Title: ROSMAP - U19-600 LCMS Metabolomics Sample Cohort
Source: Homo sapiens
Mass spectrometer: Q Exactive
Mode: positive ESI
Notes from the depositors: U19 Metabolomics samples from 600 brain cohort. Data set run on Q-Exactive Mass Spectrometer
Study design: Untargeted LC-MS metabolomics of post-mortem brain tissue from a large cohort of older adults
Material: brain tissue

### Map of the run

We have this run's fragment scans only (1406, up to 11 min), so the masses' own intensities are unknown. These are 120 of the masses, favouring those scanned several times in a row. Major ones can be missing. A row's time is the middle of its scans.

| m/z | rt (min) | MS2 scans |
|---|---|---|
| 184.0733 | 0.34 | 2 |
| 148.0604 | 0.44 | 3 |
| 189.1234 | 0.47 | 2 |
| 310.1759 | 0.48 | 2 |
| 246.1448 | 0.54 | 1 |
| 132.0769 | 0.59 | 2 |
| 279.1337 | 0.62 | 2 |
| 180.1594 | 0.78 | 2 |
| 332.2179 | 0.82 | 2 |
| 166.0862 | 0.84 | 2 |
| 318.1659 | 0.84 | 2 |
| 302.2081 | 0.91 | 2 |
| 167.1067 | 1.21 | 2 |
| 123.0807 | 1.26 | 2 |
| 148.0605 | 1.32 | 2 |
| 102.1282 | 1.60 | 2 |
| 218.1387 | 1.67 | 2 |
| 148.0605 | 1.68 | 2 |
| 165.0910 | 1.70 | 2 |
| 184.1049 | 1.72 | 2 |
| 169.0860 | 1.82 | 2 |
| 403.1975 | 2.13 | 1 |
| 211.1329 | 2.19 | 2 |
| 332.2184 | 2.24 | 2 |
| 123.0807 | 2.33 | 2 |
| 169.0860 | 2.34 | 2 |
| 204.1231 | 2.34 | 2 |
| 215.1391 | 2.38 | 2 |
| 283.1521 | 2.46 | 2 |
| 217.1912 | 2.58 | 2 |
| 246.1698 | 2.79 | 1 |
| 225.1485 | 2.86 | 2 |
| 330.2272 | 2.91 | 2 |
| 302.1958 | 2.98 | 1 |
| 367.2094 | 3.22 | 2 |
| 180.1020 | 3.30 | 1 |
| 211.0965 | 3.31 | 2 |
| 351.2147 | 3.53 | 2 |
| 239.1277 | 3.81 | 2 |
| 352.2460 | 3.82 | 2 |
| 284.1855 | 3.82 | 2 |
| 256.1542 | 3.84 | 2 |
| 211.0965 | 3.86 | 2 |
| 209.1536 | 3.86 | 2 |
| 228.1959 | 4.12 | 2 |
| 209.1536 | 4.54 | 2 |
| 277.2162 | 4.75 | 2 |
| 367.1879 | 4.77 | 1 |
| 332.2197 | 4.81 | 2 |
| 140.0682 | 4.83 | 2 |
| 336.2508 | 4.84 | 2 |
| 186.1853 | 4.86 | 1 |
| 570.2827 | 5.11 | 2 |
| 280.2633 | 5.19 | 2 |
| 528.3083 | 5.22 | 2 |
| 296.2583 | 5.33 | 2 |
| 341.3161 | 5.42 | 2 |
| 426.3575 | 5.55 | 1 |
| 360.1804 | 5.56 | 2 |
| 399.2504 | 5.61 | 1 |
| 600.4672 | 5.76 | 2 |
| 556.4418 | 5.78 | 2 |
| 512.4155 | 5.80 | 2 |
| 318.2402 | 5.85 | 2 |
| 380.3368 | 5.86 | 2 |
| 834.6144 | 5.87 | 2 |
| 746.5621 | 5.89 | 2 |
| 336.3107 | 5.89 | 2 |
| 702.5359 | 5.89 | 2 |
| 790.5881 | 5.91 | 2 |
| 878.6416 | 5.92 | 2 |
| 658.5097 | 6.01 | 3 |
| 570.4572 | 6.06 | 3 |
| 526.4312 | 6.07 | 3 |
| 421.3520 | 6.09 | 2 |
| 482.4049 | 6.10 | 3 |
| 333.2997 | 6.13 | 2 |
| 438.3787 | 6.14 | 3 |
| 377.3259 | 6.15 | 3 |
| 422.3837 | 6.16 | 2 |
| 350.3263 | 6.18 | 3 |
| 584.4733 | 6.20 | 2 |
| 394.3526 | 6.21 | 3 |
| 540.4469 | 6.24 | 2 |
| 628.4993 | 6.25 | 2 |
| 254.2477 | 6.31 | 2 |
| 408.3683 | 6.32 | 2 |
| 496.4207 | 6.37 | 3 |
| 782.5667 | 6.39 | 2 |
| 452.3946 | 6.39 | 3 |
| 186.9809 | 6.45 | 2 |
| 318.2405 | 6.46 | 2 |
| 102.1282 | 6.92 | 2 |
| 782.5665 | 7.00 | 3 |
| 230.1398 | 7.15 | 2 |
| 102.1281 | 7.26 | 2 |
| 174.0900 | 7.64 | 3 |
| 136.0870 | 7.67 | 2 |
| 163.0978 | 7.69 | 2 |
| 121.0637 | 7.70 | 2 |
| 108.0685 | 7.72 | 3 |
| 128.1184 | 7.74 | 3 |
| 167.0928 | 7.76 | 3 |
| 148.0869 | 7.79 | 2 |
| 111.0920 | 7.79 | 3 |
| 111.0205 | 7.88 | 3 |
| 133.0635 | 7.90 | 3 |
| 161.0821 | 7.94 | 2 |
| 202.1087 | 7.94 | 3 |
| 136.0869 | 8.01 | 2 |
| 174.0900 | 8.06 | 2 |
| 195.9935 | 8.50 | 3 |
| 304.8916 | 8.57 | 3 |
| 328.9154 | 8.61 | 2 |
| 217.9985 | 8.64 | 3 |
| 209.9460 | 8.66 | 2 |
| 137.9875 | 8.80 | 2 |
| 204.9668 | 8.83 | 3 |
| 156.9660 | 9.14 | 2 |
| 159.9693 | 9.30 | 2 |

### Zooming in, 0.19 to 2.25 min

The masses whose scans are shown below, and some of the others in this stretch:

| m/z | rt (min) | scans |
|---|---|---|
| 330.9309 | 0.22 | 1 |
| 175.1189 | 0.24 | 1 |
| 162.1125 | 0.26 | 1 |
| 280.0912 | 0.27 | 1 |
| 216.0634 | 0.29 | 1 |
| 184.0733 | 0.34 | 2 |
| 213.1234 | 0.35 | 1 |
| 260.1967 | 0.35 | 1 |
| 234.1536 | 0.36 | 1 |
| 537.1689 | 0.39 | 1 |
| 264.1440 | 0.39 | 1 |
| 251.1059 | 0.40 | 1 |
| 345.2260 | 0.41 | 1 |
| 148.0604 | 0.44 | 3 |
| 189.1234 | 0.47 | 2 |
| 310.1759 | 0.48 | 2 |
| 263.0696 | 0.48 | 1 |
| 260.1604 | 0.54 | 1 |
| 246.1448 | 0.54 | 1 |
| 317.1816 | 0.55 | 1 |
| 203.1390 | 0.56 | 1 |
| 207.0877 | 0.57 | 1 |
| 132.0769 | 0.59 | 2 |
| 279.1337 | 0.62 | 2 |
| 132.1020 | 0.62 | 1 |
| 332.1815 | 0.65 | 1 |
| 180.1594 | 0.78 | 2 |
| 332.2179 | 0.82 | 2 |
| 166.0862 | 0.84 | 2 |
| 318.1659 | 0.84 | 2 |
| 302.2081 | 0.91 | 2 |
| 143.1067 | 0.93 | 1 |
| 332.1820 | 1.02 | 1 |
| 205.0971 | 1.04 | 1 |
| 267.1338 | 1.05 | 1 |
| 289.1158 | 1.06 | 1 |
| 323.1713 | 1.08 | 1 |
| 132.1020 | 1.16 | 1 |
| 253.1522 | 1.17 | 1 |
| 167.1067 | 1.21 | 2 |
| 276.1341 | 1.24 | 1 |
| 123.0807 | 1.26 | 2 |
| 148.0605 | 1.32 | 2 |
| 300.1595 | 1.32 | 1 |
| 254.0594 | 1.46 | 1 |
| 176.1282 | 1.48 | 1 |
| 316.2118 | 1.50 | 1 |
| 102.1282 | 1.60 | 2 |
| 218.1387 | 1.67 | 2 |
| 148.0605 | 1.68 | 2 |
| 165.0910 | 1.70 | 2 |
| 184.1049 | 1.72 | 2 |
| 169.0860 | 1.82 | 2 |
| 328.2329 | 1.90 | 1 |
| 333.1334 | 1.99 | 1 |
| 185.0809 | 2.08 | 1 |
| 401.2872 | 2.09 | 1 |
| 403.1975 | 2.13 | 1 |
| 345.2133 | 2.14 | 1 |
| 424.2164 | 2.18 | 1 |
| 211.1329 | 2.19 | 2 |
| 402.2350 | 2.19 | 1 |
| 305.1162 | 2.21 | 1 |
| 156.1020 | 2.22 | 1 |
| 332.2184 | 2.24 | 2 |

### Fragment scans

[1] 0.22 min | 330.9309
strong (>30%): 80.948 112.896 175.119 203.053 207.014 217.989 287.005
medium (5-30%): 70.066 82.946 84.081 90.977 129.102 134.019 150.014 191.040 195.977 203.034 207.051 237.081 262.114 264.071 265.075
Fragments with one fitting formula: 129.102 C6H13N2O+, 84.081 C5H10N+.

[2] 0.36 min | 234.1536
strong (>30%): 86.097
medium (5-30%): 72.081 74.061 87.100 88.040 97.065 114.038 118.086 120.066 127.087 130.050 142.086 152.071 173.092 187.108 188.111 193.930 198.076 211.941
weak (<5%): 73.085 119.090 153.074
C10H21N2O4+; most likely C10H20N2O4 as [M+H]+. No structure assigned. What was isolated is the M+1 isotope of that ion. Confidence 0.80.

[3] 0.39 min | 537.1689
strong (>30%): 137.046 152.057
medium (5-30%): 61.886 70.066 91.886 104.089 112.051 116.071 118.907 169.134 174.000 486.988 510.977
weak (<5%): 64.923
Ion formula probably C20H25N8O10+. This scan alone may not settle the call. Confidence 0.74.
Assigned peaks:
  70.066 C4H8N+
  112.051 C4H6N3O+
  116.071 C5H10NO2+
  137.046 C5H5N4O+
  169.134 C9H17N2O+
Possible structures for C10H12N4O5 [2M+H]+ (probability):
  Inosine, O=c1nc[nH]c2c1ncn2C1OC(CO)C(O)C1O: 17%
  none of these: 83%

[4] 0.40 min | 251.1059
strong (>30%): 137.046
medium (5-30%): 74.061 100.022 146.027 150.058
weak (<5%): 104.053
Ion formula probably C9H19N2O4S+.

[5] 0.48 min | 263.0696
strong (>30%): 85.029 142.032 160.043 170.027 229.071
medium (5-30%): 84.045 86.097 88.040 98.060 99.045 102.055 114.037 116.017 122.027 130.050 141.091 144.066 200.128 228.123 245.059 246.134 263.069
Ion formula probably C9H15N2O5S+. This scan alone may not settle the call. Confidence 0.70.
Assigned peaks:
  84.045 C4H6NO+
  85.029 C4H5O2+
  86.097 C5H12N+
  88.040 C3H6NO2+
  98.060 C5H8NO+
  99.045 C5H7O2+
  102.055 C4H8NO2+
  114.037 C5H8NS+
  116.017 C4H6NOS+
  122.027 C3H8NO2S+
  130.050 C5H8NO3+
  141.091 C8H13O2+
  142.032 C6H8NOS+
  144.066 C6H10NO3+
  160.043 C6H10NO2S+
  170.027 C7H8NO2S+
  245.059 C9H13N2O4S+
  263.069 C9H15N2O5S+ precursor

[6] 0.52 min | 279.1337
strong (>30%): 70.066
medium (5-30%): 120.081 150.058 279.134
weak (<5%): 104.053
Tentatively prolyltyrosine, O=C(O)C(Cc1ccc(O)cc1)NC(=O)C1CCCN1 or a related isomer (C14H18N2O4, [M+H]+). Confidence 0.66.
Assigned peaks:
  70.066 C4H8N+
  120.081 C8H10N+
  279.134 C14H19N2O4+ precursor

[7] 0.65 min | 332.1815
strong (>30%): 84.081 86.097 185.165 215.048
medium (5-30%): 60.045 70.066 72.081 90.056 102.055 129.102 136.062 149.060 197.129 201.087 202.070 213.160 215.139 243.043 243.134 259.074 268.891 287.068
Ion formula probably C14H26N3O6+. Confidence 0.55.
Assigned peaks:
  60.045 C2H6NO+
  70.066 C4H8N+
  72.081 C4H10N+
  84.081 C5H10N+
  86.097 C5H12N+
  90.056 C3H8NO2+
  102.055 C4H8NO2+
  129.102 C6H13N2O+
  149.060 C9H9O2+
  185.165 C10H21N2O+
  197.129 C10H17N2O2+
  201.087 C8H13N2O4+
  213.160 C11H21N2O2+
  215.139 C10H19N2O3+
  243.134 C11H19N2O4+
Possible structures for C14H25N3O6 [M+H]+ (probability):
  Ile-Glu-Ala, CCC(C)C(N)C(=O)NC(CCC(=O)O)C(=O)NC(C)C(=O)O: 7%
  Glu-Ile-Ala, CCC(C)C(NC(=O)C(N)CCC(=O)O)C(=O)NC(C)C(=O)O: 6%
  none of these: 87%

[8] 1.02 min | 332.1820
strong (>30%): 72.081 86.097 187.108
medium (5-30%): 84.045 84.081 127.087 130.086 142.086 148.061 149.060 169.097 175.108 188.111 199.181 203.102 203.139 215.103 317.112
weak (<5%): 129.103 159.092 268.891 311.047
Tentatively Asp-Val-Val, CC(C)C(NC(=O)C(NC(=O)C(N)CC(=O)O)C(C)C)C(=O)O or a related isomer (C14H25N3O6, [M+H]+). Confidence 0.60.
Assigned peaks:
  72.081 C4H10N+
  84.045 C4H6NO+
  84.081 C5H10N+
  86.097 C5H12N+
  127.087 C6H11N2O+
  129.103 C6H13N2O+
  130.086 C6H12NO2+
  142.086 C7H12NO2+
  148.061 C5H10NO4+
  149.060 C9H9O2+
  159.092 C10H11N2+
  169.097 C8H13N2O2+
  175.108 C7H15N2O3+
  187.108 C8H15N2O3+
  199.181 C11H23N2O+
  203.102 C8H15N2O4+
  203.139 C9H19N2O3+
  215.103 C9H15N2O4+

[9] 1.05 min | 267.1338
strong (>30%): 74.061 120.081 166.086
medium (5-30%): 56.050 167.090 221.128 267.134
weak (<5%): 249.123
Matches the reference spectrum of H-Thr-Phe-OH. Formula C13H18N2O4, ion [M+H]+, structure CC(O)C(N)C(=O)NC(Cc1ccccc1)C(=O)O.
Assigned peaks:
  56.050 C3H6N+
  74.061 C3H8NO+
  120.081 C8H10N+ phenylalanine immonium
  166.086 C9H12NO2+ (piece *NC(Cc1ccccc1)C(=O)O)
  221.128 C12H17N2O2+
  249.123 C13H17N2O3+
  267.134 C13H19N2O4+ precursor

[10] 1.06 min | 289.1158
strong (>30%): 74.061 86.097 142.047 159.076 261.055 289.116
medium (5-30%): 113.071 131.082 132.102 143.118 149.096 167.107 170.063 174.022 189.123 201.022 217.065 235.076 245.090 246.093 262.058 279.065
Elutes with scan 9, and the two masses fit one molecule, C13H18N2O4, as [M+H]+ there and [M+Na]+ here. That would make the ion C13H18N2NaO4+.
Assigned peaks:
  74.061 C3H8NO+
  86.097 C5H12N+
  113.071 C5H9N2O+
  131.082 C5H11N2O2+
  132.102 C6H14NO2+
  142.047 C4H9NNaO3+
  143.118 C7H15N2O+
  149.096 C10H13O+
  159.076 C6H11N2O3+
  167.107 C10H15O2+
  245.090 C11H14N2NaO3+
  289.116 C13H18N2NaO4+ precursor

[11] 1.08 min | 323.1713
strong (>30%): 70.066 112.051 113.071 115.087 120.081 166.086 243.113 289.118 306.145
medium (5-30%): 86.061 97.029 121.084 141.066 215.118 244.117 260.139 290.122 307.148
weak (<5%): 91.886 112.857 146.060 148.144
C15H23N4O4+; most likely C15H22N4O4 as [M+H]+. No structure assigned. Confidence 0.96.
Assigned peaks:
  70.066 C4H8N+
  86.061 C4H8NO+
  97.029 C5H5O2+
  112.051 C4H6N3O+
  113.071 C5H9N2O+
  115.087 C5H11N2O+
  120.081 C8H10N+
  141.066 C6H9N2O2+
  146.060 C9H8NO+
  148.144 C6H18N3O+
  166.086 C9H12NO2+
  215.118 C13H15N2O+
  243.113 C14H15N2O2+
  260.139 C14H18N3O2+
  306.145 C15H20N3O4+
Possible structures for C15H22N4O4 [M+H]+ (probability):
  NC(=O)NCCCC(N)C(=O)NC(Cc1ccccc1)C(=O)O (in silico): 21%
  none of these: 79%

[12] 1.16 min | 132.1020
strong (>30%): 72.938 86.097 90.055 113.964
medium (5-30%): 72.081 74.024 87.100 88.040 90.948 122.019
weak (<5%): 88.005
C6H14NO2+; most likely C6H13NO2 as [M+H]+. No structure assigned. Confidence 0.95.
Assigned peaks:
  72.081 C4H10N+
  74.024 C2H4NO2+
  86.097 C5H12N+
  88.040 C3H6NO2+
  90.055 C3H8NO2+
Possible structures for C6H13NO2 [M+H]+ (probability):
  Leucine, CC(C)CC(N)C(=O)O: 14%
  Isoleucine, CCC(C)C(N)C(=O)O: 12%
  Norleucine, CCCCC(N)C(=O)O: 5%
  none of these: 69%

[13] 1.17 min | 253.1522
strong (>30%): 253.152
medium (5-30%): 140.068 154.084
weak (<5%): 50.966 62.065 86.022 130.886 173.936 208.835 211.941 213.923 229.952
The ion is C11H22N2NaO3+. Another ion of the same compound would help confirm this.

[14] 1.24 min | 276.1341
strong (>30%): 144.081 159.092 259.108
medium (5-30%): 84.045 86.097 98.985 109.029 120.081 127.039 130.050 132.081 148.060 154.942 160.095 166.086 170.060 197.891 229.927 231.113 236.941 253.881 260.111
Likely tryptophylalanine, CC(NC(=O)C(N)Cc1c[nH]c2ccccc12)C(=O)O or a close isomer (C14H17N3O3, [M+H]+). Confidence 0.71.
Assigned peaks:
  84.045 C4H6NO+
  86.097 C5H12N+
  109.029 C6H5O2+
  120.081 C8H10N+
  127.039 C6H7O3+
  130.050 C5H8NO3+
  132.081 C9H10N+
  144.081 C10H10N+
  159.092 C10H11N2+
  166.086 C9H12NO2+
  170.060 C11H8NO+
  231.113 C13H15N2O2+
  259.108 C14H15N2O3+

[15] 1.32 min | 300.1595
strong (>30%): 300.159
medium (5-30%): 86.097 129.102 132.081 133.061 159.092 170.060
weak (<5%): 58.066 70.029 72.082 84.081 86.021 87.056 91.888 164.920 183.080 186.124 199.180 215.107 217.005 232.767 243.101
C18H22NO3+; most likely C18H21NO3 as [M+H]+. No structure assigned. Confidence 0.81.
Assigned peaks:
  58.066 C3H8N+
  70.029 C3H4NO+
  72.082 C4H10N+
  84.081 C5H10N+
  86.097 C5H12N+
  132.081 C9H10N+
  170.060 C11H8NO+
  183.080 C13H11O+
  215.107 C14H15O2+
  300.159 C18H22NO3+ precursor

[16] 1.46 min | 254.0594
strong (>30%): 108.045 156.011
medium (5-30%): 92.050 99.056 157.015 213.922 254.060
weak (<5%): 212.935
C10H12N3O3S+; most likely C10H11N3O3S as [M+H]+. No structure assigned. Confidence 0.98.
Assigned peaks:
  92.050 C6H6N+
  99.056 C4H7N2O+
  108.045 C6H6NO+
  156.011 C6H6NO2S+
  254.060 C10H12N3O3S+ precursor

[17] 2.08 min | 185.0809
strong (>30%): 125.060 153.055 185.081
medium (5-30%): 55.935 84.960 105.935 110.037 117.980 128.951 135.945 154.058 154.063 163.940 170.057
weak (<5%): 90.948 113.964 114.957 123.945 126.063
C9H13O4+; most likely C9H12O4 as [M+H]+. No structure assigned. Confidence 0.98.
Assigned peaks:
  125.060 C7H9O2+
  153.055 C8H9O3+
  154.063 C8H10O3+•
  185.081 C9H13O4+ precursor
Possible structures for C9H12O4 [M+H]+ (probability):
  3,4,5-Trimethoxyphenol, COc1cc(O)cc(OC)c1OC: 28%
  2,4,5-trimethoxyphenol, COc1cc(OC)c(OC)cc1O: 14%
  2,4,6-Trimethoxyphenol, COc1cc(OC)c(O)c(OC)c1: 3%
  none of these: 55%

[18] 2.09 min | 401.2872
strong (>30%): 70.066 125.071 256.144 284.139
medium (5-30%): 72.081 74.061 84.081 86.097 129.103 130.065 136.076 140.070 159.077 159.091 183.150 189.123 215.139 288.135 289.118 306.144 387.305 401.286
Ion formula probably C18H37N6O4+. This spectrum alone may not be enough to confirm it. Confidence 0.59.
Assigned peaks:
  70.066 C4H8N+
  72.081 C4H10N+
  74.061 C3H8NO+
  84.081 C5H10N+
  86.097 C5H12N+
  125.071 C6H9N2O+
  129.103 C6H13N2O+
  130.065 C9H8N+
  136.076 C8H10NO+
  140.070 C7H10NO2+
  159.077 C6H11N2O3+
  159.091 C10H11N2+
  183.150 C10H19N2O+
  189.123 C8H17N2O3+
  215.139 C10H19N2O3+
  401.286 C18H37N6O4+ precursor
Possible structures for C18H36N6O4 [M+H]+ (probability):
  leucylleucylarginine, CC(C)CC(N)C(=O)NC(CC(C)C)C(=O)NC(CCCN=C(N)N)C(=O)O: 7%
  leucylisoleucylarginine, CCC(C)C(NC(=O)C(N)CC(C)C)C(=O)NC(CCCN=C(N)N)C(=O)O: 3%
  none of these: 90%

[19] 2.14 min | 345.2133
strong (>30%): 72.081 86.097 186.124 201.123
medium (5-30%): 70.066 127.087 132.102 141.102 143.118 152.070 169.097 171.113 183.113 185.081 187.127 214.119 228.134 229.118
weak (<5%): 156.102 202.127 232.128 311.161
C15H29N4O5+; most likely C15H28N4O5 as [M+H]+. No structure assigned. Confidence 0.96.
Assigned peaks:
  70.066 C4H8N+
  72.081 C4H10N+
  86.097 C5H12N+
  127.087 C6H11N2O+
  132.102 C6H14NO2+
  141.102 C7H13N2O+
  143.118 C7H15N2O+
  152.070 C8H10NO2+
  156.102 C8H14NO2+
  169.097 C8H13N2O2+
  171.113 C8H15N2O2+
  183.113 C9H15N2O2+
  185.081 C9H13O4+
  186.124 C8H16N3O2+
  201.123 C9H17N2O3+
  214.119 C9H16N3O3+
  228.134 C10H18N3O3+
  229.118 C10H17N2O4+

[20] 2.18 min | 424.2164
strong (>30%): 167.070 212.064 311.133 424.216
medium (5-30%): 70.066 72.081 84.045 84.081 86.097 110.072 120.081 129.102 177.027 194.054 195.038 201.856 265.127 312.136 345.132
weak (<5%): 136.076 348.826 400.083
C17H31N5NaO6+; most likely C17H31N5O6 as [M+Na]+. No structure assigned. Another ion of the same compound would help confirm this. Confidence 0.91.
Assigned peaks:
  70.066 C4H8N+
  72.081 C4H10N+
  84.045 C4H6NO+
  84.081 C5H10N+
  86.097 C5H12N+
  110.072 C5H8N3+
  120.081 C8H10N+
  129.102 C6H13N2O+
  136.076 C8H10NO+
  167.070 C9H11O3+
  177.027 C6H6N2NaO3+
  194.054 C6H9N3NaO3+
  195.038 C6H8N2NaO4+
  212.064 C6H11N3NaO4+
  265.127 C10H18N4NaO3+
  311.133 C11H20N4NaO5+
  424.216 C17H31N5NaO6+ precursor

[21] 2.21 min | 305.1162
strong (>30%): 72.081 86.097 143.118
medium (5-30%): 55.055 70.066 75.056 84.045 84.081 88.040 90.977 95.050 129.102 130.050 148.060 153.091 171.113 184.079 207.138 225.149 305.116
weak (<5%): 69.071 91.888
Fragments with one fitting formula: 171.113 C8H15N2O2+, 148.060 C5H10NO4+, 143.118 C7H15N2O+, 130.050 C5H8NO3+, 129.102 C6H13N2O+, 95.050 C6H7O+, 88.040 C3H6NO2+, 86.097 C5H12N+, 84.081 C5H10N+, 84.045 C4H6NO+.

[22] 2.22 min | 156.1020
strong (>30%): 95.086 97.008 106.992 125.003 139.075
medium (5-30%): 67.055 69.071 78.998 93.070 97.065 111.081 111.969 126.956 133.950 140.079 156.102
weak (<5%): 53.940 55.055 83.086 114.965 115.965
The ion is C8H14NO2+. Much of the strong signal is not assigned to this ion.

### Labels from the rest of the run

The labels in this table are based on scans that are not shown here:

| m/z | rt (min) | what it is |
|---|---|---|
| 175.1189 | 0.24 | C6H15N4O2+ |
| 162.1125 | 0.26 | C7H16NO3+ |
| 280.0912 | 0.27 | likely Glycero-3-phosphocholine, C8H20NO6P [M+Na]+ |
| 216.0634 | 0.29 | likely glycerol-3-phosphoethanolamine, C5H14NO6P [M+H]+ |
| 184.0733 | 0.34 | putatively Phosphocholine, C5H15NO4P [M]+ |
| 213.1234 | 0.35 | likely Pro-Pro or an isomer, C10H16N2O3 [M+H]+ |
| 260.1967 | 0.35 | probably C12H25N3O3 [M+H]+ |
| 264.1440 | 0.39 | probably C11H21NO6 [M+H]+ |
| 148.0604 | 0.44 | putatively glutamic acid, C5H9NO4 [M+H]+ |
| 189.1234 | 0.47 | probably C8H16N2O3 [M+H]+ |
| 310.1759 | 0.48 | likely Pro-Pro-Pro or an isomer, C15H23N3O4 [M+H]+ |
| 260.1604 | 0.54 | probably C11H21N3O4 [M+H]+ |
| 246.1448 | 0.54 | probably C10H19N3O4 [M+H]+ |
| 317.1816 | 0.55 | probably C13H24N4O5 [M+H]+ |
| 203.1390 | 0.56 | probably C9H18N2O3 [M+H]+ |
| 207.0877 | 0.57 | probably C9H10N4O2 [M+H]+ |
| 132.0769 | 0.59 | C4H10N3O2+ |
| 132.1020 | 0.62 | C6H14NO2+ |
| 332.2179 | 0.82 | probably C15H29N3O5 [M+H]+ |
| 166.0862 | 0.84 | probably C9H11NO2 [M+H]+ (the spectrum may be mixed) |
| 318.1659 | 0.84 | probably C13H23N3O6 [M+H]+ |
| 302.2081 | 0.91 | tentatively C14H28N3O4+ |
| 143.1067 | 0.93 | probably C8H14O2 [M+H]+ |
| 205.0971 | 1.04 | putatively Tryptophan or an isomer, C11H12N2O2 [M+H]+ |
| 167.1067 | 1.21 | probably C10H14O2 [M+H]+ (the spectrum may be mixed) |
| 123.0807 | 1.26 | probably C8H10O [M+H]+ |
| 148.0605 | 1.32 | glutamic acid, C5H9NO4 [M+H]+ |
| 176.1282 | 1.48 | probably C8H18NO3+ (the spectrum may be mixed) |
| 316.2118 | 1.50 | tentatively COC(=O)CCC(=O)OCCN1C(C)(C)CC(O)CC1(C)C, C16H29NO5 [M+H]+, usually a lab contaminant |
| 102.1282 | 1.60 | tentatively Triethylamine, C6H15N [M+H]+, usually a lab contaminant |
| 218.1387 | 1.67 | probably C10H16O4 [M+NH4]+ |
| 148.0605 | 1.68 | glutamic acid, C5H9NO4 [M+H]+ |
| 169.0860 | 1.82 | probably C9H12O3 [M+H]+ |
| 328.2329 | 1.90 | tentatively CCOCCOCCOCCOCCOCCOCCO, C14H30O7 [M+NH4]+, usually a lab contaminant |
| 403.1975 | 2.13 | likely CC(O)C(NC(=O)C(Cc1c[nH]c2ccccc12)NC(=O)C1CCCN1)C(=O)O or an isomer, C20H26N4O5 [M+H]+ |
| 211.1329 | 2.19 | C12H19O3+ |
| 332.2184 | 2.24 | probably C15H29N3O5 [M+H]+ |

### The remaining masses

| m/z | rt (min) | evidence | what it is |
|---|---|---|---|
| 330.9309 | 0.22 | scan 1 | unknown |
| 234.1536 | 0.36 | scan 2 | perhaps an isotope peak of C10H21N2O4+ |
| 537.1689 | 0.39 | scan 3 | tentatively C20H25N8O10+ |
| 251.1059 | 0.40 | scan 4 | tentatively C9H19N2O4S+ |
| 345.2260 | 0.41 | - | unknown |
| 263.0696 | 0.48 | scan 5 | tentatively C9H15N2O5S+ |
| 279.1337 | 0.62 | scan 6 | tentatively prolyltyrosine or an isomer, C14H18N2O4 [M+H]+ |
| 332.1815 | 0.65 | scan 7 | tentatively C14H26N3O6+ |
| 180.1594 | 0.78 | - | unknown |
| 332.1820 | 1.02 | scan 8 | tentatively Asp-Val-Val or an isomer, C14H25N3O6 [M+H]+ |
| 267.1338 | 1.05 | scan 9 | putatively H-Thr-Phe-OH, C13H18N2O4 [M+H]+ |
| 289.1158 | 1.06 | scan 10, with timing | probably [M+Na]+ of the molecule that gives 267.1338 (putatively H-Thr-Phe-OH) |
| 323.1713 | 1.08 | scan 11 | probably C15H22N4O4 [M+H]+ |
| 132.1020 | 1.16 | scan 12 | probably C6H13NO2 [M+H]+ |
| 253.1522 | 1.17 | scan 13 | probably C11H22N2NaO3+ |
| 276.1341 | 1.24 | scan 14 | likely tryptophylalanine or an isomer, C14H17N3O3 [M+H]+ |
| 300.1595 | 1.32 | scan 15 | probably C18H21NO3 [M+H]+ |
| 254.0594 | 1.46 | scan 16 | probably C10H11N3O3S [M+H]+ |
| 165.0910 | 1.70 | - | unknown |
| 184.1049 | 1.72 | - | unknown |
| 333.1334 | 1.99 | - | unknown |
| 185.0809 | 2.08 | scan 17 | probably C9H12O4 [M+H]+ |
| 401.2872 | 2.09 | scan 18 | tentatively C18H37N6O4+ |
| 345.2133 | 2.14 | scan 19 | probably C15H28N4O5 [M+H]+ |
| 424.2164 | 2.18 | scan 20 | probably C17H31N5O6 [M+Na]+ |
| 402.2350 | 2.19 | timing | probably [M+H]+ of the molecule that gives 424.2164 (C17H31N5O6) |
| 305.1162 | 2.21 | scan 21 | unknown |
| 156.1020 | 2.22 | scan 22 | probably C8H14NO2+ (the spectrum may be mixed) |

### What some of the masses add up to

- At 1.05 min, 2 masses probably come from one molecule, putatively H-Thr-Phe-OH (C13H18N2O4): 267.1338 [M+H]+ and 289.1158 [M+Na]+.
- At 2.18 min, 2 masses probably come from one molecule, C17H31N5O6: 424.2164 [M+Na]+ and 402.2350 [M+H]+.